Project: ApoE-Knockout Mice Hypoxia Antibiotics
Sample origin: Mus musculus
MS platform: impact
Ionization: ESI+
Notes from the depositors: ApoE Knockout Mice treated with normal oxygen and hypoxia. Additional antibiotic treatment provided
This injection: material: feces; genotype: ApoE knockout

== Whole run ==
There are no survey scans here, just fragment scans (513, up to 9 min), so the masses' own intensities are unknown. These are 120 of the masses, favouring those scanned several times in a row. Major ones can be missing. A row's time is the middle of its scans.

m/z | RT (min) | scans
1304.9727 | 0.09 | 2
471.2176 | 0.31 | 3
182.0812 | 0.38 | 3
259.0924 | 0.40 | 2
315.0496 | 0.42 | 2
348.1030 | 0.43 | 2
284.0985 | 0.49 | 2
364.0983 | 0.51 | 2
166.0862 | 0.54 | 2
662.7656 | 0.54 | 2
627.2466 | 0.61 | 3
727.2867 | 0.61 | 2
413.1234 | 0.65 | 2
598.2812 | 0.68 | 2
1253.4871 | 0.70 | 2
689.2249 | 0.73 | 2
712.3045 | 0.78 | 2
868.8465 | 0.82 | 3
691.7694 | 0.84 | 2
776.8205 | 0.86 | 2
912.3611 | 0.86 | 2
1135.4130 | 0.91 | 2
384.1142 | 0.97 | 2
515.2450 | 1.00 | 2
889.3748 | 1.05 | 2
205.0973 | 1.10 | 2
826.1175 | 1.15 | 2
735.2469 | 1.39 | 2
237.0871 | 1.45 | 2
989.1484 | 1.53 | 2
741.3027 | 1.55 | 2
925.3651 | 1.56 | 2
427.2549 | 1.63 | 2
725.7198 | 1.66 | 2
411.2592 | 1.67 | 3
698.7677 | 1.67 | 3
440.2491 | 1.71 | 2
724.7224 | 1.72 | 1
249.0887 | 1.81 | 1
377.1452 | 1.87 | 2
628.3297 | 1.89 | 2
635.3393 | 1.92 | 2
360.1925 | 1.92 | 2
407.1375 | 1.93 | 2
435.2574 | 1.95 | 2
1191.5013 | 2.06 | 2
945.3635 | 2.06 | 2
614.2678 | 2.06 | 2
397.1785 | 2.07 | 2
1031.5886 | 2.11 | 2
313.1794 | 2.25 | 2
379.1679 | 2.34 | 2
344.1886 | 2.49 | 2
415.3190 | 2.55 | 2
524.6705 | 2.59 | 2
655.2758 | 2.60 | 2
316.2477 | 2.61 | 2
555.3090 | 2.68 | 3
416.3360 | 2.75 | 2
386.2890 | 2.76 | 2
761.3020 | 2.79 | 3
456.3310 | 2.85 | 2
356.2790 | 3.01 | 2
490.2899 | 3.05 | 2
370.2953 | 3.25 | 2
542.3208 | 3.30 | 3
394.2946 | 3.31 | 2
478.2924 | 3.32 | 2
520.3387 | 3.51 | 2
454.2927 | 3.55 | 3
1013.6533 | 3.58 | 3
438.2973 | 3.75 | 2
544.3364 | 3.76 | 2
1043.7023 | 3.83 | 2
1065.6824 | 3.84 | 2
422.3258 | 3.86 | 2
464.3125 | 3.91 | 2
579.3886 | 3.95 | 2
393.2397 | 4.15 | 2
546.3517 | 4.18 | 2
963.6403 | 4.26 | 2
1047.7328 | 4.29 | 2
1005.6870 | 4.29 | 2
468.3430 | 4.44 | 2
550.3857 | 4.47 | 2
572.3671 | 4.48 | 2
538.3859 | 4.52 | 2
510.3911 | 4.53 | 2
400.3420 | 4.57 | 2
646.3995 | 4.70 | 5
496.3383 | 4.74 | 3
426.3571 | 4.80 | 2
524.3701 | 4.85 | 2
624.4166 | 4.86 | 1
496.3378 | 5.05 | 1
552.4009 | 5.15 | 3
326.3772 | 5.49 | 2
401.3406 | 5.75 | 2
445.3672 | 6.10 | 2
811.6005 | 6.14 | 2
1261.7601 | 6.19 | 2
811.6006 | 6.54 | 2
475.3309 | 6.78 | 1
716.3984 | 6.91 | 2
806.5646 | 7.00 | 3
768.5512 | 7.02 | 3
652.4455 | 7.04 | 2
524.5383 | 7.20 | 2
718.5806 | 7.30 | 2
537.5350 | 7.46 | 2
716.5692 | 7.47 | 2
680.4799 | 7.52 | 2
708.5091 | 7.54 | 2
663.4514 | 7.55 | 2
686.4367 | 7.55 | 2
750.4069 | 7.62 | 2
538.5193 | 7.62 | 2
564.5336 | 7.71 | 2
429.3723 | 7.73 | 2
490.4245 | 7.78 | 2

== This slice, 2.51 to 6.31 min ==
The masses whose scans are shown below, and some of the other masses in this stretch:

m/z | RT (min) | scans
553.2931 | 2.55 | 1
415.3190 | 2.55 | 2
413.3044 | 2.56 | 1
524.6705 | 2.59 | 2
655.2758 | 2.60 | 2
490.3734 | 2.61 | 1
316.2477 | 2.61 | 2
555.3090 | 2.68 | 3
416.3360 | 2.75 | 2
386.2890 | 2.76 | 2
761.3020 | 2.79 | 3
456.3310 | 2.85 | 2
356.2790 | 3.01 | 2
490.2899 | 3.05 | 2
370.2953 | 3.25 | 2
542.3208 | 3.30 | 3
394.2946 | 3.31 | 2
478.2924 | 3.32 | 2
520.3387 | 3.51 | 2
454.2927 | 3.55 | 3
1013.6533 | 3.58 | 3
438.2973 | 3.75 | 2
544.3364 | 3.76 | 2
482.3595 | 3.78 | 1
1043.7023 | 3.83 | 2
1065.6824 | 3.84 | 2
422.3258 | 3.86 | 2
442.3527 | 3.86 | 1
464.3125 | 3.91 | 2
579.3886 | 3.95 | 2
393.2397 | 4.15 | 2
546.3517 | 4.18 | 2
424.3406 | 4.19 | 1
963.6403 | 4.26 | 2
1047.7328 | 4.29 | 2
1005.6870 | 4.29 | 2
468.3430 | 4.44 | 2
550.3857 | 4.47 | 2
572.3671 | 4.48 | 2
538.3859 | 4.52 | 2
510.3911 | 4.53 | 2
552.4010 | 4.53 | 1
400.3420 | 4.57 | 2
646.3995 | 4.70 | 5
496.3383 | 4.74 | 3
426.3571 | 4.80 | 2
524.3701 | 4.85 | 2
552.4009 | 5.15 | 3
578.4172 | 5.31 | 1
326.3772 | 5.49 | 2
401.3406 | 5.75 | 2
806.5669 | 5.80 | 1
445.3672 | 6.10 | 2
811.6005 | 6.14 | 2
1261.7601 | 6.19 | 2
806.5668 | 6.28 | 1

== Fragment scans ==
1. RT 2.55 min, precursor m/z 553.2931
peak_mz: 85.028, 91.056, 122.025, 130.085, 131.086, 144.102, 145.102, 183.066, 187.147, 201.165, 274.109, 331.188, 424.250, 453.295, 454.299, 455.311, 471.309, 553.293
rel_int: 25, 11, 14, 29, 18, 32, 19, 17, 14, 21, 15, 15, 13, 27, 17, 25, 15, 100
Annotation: Losses from the precursor: C5H7NO3 to 424.250. Fragments with one fitting formula: 144.102 C7H14NO2+, 85.028 C4H5O2+.

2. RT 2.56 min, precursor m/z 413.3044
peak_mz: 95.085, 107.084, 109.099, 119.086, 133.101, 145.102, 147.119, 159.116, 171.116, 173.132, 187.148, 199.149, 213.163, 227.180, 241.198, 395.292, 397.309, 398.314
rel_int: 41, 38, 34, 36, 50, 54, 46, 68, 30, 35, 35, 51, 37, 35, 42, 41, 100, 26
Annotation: C27H41O3+; most likely C27H44O5 as [M+H-2H2O]+. No structure assigned. (p = 0.73). Likely class: Steroids and steroid derivatives.
Candidates for C27H44O5 [M+H-2H2O]+, with the chance of each:
CC(=CCCC(C)C1CCC2C3C(O)CC4CC(O)CCC4(C)C3CC(O)C12C)C(=O)O: 14%
C=C(C)C(=O)OC1CCC2(C)C(C1)CC(O)C1C2CC(O)C2(C)C(C(C)CCO)CCC12: 5%
other: 81%
Annotated peaks:
395.292 = C27H39O2+
213.163 = C16H21+
199.149 = C15H19+
187.148 = C14H19+
173.132 = C13H17+
171.116 = C13H15+
159.116 = C12H15+
133.101 = C10H13+
119.086 = C9H11+
107.084 = C8H11+
95.085 = C7H11+

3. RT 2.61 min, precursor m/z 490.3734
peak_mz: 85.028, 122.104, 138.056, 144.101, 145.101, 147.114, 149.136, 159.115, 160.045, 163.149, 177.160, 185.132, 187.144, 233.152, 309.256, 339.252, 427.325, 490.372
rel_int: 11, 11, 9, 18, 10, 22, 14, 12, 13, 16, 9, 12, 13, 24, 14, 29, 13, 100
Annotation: Tentative composition C26H52NO7+. A better scan would help confirm this.

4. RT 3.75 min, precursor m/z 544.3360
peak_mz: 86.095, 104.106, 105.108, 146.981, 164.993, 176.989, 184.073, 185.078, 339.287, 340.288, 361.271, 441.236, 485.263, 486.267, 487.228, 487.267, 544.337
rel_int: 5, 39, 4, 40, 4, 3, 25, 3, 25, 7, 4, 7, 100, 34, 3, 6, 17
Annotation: C26H52NNaO7P+; most likely C26H52NO7P as [M+Na]+. No structure assigned. (p = 0.97). Likely class: Glycerophospholipids.
Annotated peaks:
544.337 = C26H52NNaO7P+ precursor
485.263 = C23H43NaO7P+
441.236 = C21H39NaO6P+
146.981 = C2H5NaO4P+
104.106 = C5H14NO+

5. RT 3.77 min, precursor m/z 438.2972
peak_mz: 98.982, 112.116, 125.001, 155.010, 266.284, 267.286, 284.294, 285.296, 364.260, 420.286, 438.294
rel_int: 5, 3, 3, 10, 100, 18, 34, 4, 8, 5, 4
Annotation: C21H45NO6P+; most likely C21H44NO6P as [M+H]+. No structure assigned. (p = 0.95). Likely class: Glycerophospholipids.
Annotated peaks:
438.294 = C21H45NO6P+ precursor
420.286 = C21H43NO5P+
364.260 = C18H39NO4P+
284.294 = C18H38NO+
266.284 = C18H36N+
155.010 = C3H8O5P+

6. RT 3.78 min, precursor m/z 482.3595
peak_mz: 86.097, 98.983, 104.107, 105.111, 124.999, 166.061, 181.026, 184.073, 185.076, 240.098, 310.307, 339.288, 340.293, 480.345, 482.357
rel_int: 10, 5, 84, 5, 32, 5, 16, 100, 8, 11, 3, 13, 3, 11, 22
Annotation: C24H52NO6P, [M+H]+: LPC O-16:0 or an isomer (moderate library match). (ether lysophosphatidylcholine).
Annotated peaks:
482.357 = C24H53NO6P+ precursor
184.073 = C5H15NO4P+
124.999 = C2H6O4P+
104.107 = C5H14NO+
98.983 = H4O4P+
86.097 = C5H12N+

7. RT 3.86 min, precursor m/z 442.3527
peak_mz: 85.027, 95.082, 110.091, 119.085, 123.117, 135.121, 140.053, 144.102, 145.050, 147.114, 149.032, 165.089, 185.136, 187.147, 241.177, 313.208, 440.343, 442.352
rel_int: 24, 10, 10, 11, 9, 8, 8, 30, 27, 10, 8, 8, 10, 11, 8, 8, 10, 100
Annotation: Lipid: CAR 18:1;O (C25H47NO5, [M+H]+).
Annotated peaks:
442.352 = C25H48NO5+ precursor
187.147 = C14H19+
144.102 = C7H14NO2+
123.117 = C9H15+
119.085 = C9H11+
85.027 = C4H5O2+

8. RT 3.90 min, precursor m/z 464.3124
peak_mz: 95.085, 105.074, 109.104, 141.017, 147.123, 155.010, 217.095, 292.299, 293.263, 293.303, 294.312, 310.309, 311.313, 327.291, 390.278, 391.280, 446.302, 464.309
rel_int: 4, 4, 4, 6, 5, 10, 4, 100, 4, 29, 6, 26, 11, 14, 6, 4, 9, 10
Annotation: C23H47NO6P+; most likely C23H46NO6P as [M+H]+. No structure assigned. (p = 0.94). Likely class: Glycerophospholipids.
Candidates for C23H46NO6P [M+H]+, with the chance of each:
CCCCCC=CCC=CCCCCCCCCNCCOP(=O)(O)OCC(O)CO (in silico): 14%
other: 86%
Annotated peaks:
464.309 = C23H47NO6P+ precursor
446.302 = C23H45NO5P+
390.278 = C20H41NO4P+
327.291 = C20H39O3+
310.309 = C20H40NO+
292.299 = C20H38N+
155.010 = C3H8O5P+

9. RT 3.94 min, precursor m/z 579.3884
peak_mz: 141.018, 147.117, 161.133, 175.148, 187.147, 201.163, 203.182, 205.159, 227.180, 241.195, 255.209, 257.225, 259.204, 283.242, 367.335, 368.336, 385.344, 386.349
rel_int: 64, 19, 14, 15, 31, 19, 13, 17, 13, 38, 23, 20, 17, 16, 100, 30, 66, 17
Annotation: Composition C33H55O8+; not identified further. (p = 0.99). Likely class: Steroids and steroid derivatives.
Annotated peaks:
385.344 = C27H45O+
367.335 = C27H43+
283.242 = C21H31+
259.204 = C18H27O+
257.225 = C19H29+
255.209 = C19H27+
241.195 = C18H25+
227.180 = C17H23+
205.159 = C14H21O+
201.163 = C15H21+
187.147 = C14H19+
175.148 = C13H19+
161.133 = C12H17+
147.117 = C11H15+
141.018 = C6H5O4+

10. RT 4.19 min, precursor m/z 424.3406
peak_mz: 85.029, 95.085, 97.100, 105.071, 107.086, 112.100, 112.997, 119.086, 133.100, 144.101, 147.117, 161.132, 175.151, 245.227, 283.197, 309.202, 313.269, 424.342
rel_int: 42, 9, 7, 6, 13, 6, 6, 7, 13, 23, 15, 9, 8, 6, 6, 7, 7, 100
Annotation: Composition C25H46NO4+; not identified further. (p = 0.91).
Annotated peaks:
424.342 = C25H46NO4+ precursor
161.132 = C12H17+
147.117 = C11H15+
144.101 = C7H14NO2+
119.086 = C9H11+
107.086 = C8H11+
95.085 = C7H11+
85.029 = C4H5O2+

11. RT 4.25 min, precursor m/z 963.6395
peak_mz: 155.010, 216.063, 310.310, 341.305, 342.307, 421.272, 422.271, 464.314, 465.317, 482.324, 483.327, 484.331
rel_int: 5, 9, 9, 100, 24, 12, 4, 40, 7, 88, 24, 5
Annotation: Composition C46H97N2O14P2+; not identified further. (p = 0.95). Likely class: Glycerophospholipids.
Annotated peaks:
341.305 = C21H41O3+
310.310 = C20H40NO+
216.063 = C5H15NO6P+
155.010 = C3H8O5P+

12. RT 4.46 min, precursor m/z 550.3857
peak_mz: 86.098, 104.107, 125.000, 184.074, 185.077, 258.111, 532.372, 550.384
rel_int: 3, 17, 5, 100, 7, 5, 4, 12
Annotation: Fragments are those of a lysophosphatidylcholine. Mass fits LPC 20:1, C28H56NO7P, as [M+H]+.
Annotated peaks:
550.384 = C28H57NO7P+ precursor
532.372 = C28H55NO6P+
184.074 = C5H15NO4P+
125.000 = C2H6O4P+
104.107 = C5H14NO+

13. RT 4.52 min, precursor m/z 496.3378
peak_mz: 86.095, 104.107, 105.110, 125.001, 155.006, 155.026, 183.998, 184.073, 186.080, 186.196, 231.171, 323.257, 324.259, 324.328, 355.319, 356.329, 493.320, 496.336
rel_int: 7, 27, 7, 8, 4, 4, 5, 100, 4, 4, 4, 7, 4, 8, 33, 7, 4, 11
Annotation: Composition C24H51NO7P+; not identified further. (p = 1.00). Likely class: Glycerophospholipids.
Annotated peaks:
496.336 = C24H51NO7P+ precursor
355.319 = C22H43O3+
184.073 = C5H15NO4P+
104.107 = C5H14NO+

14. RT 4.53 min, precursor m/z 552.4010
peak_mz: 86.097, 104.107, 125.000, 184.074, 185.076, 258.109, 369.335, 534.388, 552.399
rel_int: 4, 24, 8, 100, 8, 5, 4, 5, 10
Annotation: LPC 20:0, C28H58NO7P, [M+H]+; lysophosphatidylcholine by its class-specific fragments.
Annotated peaks:
552.399 = C28H59NO7P+ precursor
534.388 = C28H57NO6P+
258.109 = C8H21NO6P+
184.074 = C5H15NO4P+
125.000 = C2H6O4P+
104.107 = C5H14NO+

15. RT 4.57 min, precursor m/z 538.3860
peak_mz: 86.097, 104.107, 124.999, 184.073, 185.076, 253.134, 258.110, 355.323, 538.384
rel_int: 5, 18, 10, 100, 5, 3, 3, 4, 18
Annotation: LPC 19:0, C27H56NO7P, [M+H]+; lysophosphatidylcholine by its class-specific fragments.
Annotated peaks:
538.384 = C27H57NO7P+ precursor
184.073 = C5H15NO4P+
124.999 = C2H6O4P+
104.107 = C5H14NO+
86.097 = C5H12N+

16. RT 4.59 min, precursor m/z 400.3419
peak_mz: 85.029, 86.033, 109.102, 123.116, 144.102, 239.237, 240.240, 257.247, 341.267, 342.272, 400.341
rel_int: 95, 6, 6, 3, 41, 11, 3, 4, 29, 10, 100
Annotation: Lipid: CAR 16:0 (C23H45NO4, [M+H]+).
Annotated peaks:
400.341 = C23H46NO4+ precursor
341.267 = C20H37O4+
257.247 = C16H33O2+
239.237 = C16H31O+
144.102 = C7H14NO2+
85.029 = C4H5O2+

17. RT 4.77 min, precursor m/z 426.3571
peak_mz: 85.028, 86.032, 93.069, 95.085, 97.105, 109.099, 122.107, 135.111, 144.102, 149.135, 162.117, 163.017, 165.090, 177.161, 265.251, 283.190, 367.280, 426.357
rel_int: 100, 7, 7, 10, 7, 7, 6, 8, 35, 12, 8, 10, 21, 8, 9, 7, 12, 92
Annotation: Composition C25H48NO4+; not identified further. (p = 0.99). Likely class: Fatty Acyls.
Annotated peaks:
426.357 = C25H48NO4+ precursor
283.190 = C16H27O4+
265.251 = C18H33O+
165.090 = C10H13O2+
144.102 = C7H14NO2+
95.085 = C7H11+
93.069 = C7H9+
85.028 = C4H5O2+

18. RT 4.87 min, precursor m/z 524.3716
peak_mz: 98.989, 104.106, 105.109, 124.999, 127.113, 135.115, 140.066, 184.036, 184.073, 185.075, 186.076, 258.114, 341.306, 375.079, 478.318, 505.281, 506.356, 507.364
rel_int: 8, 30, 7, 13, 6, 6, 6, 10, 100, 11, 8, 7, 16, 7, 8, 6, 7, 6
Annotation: lysophosphatidylcholine; LPC 18:0; C26H54NO7P; [M+H]+.
Annotated peaks:
506.356 = C26H53NO6P+
341.306 = C21H41O3+
184.073 = C5H15NO4P+
184.036 = C4H11NO5P+
124.999 = C2H6O4P+
104.106 = C5H14NO+

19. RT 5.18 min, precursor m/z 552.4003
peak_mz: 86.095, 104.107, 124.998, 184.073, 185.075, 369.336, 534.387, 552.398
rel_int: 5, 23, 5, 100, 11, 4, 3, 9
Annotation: Fragments are those of a lysophosphatidylcholine. Mass fits LPC 20:0, C28H58NO7P, as [M+H]+.
Annotated peaks:
552.398 = C28H59NO7P+ precursor
184.073 = C5H15NO4P+
104.107 = C5H14NO+
86.095 = C5H12N+

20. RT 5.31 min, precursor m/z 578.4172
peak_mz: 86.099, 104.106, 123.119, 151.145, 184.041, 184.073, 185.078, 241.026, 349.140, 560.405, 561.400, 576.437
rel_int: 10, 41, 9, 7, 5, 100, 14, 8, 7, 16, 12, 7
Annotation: LPC 22:1, C30H60NO7P, [M+H]+; lysophosphatidylcholine by its class-specific fragments. Double-bond position and branching are not determined.
Annotated peaks:
560.405 = C30H59NO6P+
184.073 = C5H15NO4P+
104.106 = C5H14NO+

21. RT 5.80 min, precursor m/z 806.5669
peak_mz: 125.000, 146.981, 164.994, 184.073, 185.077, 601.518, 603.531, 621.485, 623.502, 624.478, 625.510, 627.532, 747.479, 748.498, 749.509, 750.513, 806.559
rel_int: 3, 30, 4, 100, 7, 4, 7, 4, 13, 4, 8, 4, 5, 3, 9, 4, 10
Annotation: C46H81NO8P+; most likely C46H80NO8P as [M+H]+. No structure assigned. (p = 0.91). Likely class: Glycerophospholipids.
Annotated peaks:
806.559 = C46H81NO8P+ precursor
749.509 = C43H74O8P+
603.531 = C39H71O4+
184.073 = C5H15NO4P+
164.994 = C4H6O5P+

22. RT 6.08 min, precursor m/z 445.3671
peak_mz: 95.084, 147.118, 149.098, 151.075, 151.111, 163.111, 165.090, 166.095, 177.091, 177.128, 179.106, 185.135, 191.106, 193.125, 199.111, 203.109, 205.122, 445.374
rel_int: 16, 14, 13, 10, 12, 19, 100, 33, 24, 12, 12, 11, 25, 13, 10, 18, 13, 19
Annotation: Composition C29H49O3+; not identified further. (p = 0.94). Likely class: Prenol lipids.
Annotated peaks:
205.122 = C13H17O2+
199.111 = C14H15O+
191.106 = C12H15O2+
179.106 = C11H15O2+
177.128 = C12H17O+
177.091 = C11H13O2+
165.090 = C10H13O2+
163.111 = C11H15O+
151.111 = C10H15O+
151.075 = C9H11O2+

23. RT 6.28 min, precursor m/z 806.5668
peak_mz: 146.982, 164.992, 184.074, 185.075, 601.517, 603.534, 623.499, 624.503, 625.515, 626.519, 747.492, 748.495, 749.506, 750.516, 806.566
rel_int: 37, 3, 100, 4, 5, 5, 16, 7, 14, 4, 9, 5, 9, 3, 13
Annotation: C46H81NO8P+; most likely C46H80NO8P as [M+H]+. No structure assigned. (p = 0.94). Likely class: Glycerophospholipids.
Annotated peaks:
806.566 = C46H81NO8P+ precursor
749.506 = C43H74O8P+
747.492 = C43H72O8P+
603.534 = C39H71O4+
601.517 = C39H69O4+
184.074 = C5H15NO4P+

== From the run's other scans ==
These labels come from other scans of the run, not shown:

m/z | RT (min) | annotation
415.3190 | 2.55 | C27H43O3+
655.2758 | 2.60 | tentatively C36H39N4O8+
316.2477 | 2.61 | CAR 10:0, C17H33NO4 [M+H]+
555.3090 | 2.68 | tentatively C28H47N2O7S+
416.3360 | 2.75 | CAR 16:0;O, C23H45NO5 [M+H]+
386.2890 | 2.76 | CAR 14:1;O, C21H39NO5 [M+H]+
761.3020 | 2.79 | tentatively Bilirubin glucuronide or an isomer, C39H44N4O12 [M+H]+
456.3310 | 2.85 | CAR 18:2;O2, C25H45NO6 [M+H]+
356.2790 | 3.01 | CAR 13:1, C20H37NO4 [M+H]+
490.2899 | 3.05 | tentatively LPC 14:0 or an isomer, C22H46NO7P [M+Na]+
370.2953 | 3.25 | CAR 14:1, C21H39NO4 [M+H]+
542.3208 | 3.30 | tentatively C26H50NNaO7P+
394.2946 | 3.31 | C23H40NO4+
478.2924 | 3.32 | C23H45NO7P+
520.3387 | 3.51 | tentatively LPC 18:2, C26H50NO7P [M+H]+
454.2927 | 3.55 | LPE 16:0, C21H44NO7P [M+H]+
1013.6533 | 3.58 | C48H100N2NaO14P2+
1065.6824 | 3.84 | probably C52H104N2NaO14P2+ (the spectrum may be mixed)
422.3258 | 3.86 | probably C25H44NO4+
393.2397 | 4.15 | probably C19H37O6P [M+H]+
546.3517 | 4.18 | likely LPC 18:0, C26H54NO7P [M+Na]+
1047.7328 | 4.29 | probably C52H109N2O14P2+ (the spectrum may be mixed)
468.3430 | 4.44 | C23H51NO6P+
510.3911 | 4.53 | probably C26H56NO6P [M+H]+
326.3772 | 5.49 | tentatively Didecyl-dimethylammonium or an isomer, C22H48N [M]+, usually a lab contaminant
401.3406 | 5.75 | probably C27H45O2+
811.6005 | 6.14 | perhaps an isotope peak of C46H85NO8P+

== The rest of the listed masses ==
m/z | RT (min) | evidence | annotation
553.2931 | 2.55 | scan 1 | unknown
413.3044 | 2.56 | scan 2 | probably C27H44O5 [M+H-2H2O]+
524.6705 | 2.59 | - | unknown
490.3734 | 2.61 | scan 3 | tentatively C26H52NO7+
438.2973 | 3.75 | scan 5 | probably C21H44NO6P [M+H]+
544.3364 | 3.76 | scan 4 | probably C26H52NO7P [M+Na]+
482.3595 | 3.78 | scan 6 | tentatively LPC O-16:0 or an isomer, C24H52NO6P [M+H]+
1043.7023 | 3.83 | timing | probably [2M+H]+ of the molecule that gives 544.3364 (C26H52NO7P)
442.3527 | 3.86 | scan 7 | CAR 18:1;O, C25H47NO5 [M+H]+
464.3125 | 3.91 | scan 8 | probably C23H46NO6P [M+H]+
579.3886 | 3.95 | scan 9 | C33H55O8+
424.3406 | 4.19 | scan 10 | C25H46NO4+
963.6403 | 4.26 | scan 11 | C46H97N2O14P2+
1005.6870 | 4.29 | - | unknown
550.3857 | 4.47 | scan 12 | LPC 20:1, C28H56NO7P [M+H]+
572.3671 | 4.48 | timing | probably [M+Na]+ of the molecule that gives 550.3857 (LPC 20:1)
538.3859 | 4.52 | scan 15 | LPC 19:0, C27H56NO7P [M+H]+
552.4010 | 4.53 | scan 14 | LPC 20:0, C28H58NO7P [M+H]+
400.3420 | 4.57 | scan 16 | CAR 16:0, C23H45NO4 [M+H]+
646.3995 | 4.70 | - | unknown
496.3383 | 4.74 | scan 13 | C24H51NO7P+
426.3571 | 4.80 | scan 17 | C25H48NO4+
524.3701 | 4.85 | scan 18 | LPC 18:0, C26H54NO7P [M+H]+
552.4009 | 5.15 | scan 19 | LPC 20:0, C28H58NO7P [M+H]+
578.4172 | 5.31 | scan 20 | LPC 22:1, C30H60NO7P [M+H]+
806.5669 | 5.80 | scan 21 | probably C46H80NO8P [M+H]+
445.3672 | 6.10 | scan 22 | C29H49O3+
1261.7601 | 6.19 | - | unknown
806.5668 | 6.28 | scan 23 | probably C46H80NO8P [M+H]+

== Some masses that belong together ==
- At 3.76 min, 2 masses probably come from one molecule, C26H52NO7P: 544.3364 [M+Na]+ and 1043.7023 [2M+H]+.
- At 4.47 min, 2 masses probably come from one molecule, LPC 20:1 (C28H56NO7P): 550.3857 [M+H]+ and 572.3671 [M+Na]+.